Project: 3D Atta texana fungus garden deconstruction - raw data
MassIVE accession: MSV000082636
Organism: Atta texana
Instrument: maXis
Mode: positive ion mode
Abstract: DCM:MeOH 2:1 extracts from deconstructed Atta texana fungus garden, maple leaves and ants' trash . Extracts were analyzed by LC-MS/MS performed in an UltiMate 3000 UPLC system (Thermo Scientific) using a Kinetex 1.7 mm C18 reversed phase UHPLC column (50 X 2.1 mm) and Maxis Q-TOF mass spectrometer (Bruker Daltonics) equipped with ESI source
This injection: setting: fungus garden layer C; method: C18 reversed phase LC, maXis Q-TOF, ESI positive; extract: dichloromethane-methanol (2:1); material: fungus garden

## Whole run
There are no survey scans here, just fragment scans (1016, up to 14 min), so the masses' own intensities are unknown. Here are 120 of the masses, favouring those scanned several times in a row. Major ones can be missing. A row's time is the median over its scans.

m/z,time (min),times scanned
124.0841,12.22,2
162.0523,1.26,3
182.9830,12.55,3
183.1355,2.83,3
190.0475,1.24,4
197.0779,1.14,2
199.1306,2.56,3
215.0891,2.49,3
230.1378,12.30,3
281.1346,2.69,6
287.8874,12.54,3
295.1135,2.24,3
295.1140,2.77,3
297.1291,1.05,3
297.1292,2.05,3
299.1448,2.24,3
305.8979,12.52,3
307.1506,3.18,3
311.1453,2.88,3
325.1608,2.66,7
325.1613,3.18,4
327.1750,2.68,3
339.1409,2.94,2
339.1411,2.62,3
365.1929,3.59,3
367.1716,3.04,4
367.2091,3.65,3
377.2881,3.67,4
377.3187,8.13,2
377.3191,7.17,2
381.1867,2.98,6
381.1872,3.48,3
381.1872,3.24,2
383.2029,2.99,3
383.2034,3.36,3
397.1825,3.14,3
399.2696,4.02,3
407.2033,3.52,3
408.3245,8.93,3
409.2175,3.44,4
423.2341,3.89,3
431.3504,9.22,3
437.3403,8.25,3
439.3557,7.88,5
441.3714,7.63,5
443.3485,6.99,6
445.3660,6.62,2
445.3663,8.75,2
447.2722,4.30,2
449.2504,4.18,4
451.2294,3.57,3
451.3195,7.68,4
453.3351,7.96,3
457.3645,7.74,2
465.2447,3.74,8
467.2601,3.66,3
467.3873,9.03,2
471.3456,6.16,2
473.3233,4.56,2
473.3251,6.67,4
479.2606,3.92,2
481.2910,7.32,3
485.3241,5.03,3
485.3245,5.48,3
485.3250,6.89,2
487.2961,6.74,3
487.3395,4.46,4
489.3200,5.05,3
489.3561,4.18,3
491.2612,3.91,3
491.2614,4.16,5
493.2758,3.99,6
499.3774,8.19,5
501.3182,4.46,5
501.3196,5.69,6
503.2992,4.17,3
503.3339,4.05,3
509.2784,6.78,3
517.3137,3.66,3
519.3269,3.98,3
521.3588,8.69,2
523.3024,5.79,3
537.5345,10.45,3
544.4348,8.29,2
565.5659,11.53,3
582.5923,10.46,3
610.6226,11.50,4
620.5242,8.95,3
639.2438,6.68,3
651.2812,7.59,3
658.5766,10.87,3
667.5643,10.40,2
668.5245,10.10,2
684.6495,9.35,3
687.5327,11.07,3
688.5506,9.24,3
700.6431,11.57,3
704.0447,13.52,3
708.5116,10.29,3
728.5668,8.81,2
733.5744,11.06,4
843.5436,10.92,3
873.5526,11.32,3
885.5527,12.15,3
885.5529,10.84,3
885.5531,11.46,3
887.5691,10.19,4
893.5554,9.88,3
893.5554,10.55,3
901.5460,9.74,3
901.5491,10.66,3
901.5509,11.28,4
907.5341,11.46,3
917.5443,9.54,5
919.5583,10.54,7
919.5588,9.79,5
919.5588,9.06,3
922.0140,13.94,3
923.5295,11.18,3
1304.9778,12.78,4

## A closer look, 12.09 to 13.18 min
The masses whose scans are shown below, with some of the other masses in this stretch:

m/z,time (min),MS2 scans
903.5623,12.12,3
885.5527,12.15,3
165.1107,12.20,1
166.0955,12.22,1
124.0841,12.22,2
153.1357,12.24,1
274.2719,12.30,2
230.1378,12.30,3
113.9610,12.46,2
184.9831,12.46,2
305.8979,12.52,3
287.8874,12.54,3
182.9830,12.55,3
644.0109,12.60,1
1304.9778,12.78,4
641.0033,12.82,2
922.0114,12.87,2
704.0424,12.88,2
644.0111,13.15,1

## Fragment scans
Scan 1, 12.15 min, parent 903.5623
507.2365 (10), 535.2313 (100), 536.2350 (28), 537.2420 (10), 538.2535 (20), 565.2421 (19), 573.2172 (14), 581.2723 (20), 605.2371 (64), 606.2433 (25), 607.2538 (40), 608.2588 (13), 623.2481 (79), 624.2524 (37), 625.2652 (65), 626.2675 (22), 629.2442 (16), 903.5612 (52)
Best ion formula, uncertain: C55H75N4O7+. Estimated probability 0.60.
Candidates for C55H74N4O7 [M+H]+, with the chance of each: C=Cc1c(C)c2cc3nc(c4c5nc(cc6[nH]c(cc1[nH]2)c(C)c6CC)C(C)=C5C(=O)OC4(O)C(=O)OC)C(CCC(=O)OCC=C(C)CCCC(C)CCCC(C)CCCC(C)C)C3C 0.07 | CCC1=C(C)C2=NC1=CC1=C(C)C3=C(O)C(O)(C(=O)OC)C(=C4NC(=CC5=NC(=C2)C(C(C)=O)=C5C)C(C)C4CCC(=O)OCC=C(C)CCCC(C)CCCC(C)CCCC(C)C)C3=N1 0.05 | something else 0.88
Peak formulas, by exact mass: 538.2535 C29H36N3O7+ | 565.2421 C33H33N4O5+ | 581.2723 C34H37N4O5+ | 605.2371 C35H33N4O6+ | 607.2538 C35H35N4O6+ | 623.2481 C35H35N4O7+ | 625.2652 C35H37N4O7+ | 903.5612 C55H75N4O7+ precursor

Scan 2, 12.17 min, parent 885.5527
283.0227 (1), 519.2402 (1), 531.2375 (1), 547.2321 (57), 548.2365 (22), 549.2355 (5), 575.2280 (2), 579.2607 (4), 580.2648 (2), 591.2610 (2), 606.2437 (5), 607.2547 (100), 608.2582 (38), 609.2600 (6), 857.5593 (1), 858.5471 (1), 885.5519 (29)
Likely formula C55H72N4O6 ([M+H]+, ion C55H73N4O6+). Estimated probability 0.90.
Peak formulas, by exact mass: 547.2321 C33H31N4O4+ | 607.2547 C35H35N4O6+ | 885.5519 C55H73N4O6+ precursor

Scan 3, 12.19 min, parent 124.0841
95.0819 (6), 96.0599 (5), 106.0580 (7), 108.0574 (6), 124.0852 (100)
Best ion formula, uncertain: C4H11N3Na+. Possibly formed in the source.

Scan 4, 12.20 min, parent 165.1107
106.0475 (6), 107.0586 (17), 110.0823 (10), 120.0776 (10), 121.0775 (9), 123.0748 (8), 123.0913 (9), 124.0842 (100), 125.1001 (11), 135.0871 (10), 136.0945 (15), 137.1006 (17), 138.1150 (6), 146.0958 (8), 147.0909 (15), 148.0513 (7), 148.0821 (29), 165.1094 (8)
Best ion formula, uncertain: C6H14N4Na+. This scan alone may not settle the call. Estimated probability 0.80.
Peak formulas, by exact mass: 107.0586 C4H8N2Na+ (C2H6N2 lost) | 124.0842 C4H11N3Na+ (C2H3N lost) | 165.1094 C6H14N4Na+ precursor

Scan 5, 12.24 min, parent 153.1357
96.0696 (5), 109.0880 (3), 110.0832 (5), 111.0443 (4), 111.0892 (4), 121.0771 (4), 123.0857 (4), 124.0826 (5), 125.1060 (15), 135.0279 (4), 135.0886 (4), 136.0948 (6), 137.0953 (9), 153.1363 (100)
Neutral losses: C3H6 to 111.0892. No formula scored well. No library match.

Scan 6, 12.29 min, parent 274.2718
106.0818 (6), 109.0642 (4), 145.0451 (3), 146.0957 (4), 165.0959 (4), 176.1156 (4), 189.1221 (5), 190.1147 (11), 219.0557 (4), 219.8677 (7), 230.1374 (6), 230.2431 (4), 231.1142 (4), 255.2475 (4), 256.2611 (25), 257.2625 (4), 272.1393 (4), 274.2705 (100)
Neutral losses: H2O to 256.2611. No formula scored well. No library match.

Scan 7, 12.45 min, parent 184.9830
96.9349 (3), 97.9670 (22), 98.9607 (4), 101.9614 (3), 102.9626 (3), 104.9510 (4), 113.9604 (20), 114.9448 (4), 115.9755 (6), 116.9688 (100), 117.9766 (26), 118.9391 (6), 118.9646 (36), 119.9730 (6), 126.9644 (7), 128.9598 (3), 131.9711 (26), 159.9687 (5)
Reads as inorganic or metal-containing ion. Estimated probability 0.80.

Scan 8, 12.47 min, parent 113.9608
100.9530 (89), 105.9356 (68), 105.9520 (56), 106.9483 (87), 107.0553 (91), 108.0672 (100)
Reads as inorganic or metal-containing ion. Estimated probability 0.80.

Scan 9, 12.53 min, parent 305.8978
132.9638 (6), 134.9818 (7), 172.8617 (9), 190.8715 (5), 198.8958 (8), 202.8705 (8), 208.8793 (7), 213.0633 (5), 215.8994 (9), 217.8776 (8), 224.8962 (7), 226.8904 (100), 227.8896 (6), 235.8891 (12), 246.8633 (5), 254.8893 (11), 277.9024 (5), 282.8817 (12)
Reads as inorganic or metal-containing ion. Estimated probability 0.65.

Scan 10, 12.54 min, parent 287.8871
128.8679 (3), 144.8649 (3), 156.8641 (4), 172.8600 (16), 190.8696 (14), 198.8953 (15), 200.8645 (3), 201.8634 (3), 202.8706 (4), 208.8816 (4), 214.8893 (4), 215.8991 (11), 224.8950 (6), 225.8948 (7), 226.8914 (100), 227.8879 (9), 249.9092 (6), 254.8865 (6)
Reads as inorganic or metal-containing ion. Estimated probability 0.80.

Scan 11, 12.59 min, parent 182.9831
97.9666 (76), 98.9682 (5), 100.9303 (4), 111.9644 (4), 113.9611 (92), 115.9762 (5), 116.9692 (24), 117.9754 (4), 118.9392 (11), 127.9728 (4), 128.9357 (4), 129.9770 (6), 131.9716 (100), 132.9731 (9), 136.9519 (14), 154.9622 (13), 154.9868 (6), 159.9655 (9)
Reads as inorganic or metal-containing ion. Estimated probability 0.80.

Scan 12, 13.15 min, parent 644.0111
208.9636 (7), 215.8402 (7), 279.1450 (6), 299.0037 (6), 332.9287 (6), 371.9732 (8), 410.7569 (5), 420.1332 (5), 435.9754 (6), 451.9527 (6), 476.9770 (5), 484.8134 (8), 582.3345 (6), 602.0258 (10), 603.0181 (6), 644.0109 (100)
Reads as inorganic or metal-containing ion. Estimated probability 0.65.

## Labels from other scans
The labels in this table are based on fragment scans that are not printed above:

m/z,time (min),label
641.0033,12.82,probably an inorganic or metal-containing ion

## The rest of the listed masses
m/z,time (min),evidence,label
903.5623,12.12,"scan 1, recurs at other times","tentatively C55H75N4O7+ (perhaps background, or a peak's tail)"
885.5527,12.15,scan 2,probably C55H72N4O6 [M+H]+
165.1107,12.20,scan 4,tentatively C6H14N4Na+
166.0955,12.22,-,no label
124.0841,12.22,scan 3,tentatively C4H11N3Na+
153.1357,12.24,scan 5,no label
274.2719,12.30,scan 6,no label
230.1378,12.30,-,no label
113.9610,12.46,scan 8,probably an inorganic or metal-containing ion
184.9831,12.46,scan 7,probably an inorganic or metal-containing ion
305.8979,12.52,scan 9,probably an inorganic or metal-containing ion
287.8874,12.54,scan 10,probably an inorganic or metal-containing ion
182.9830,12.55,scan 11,probably an inorganic or metal-containing ion
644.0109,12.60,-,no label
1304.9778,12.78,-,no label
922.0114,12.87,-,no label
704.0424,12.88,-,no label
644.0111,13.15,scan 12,probably an inorganic or metal-containing ion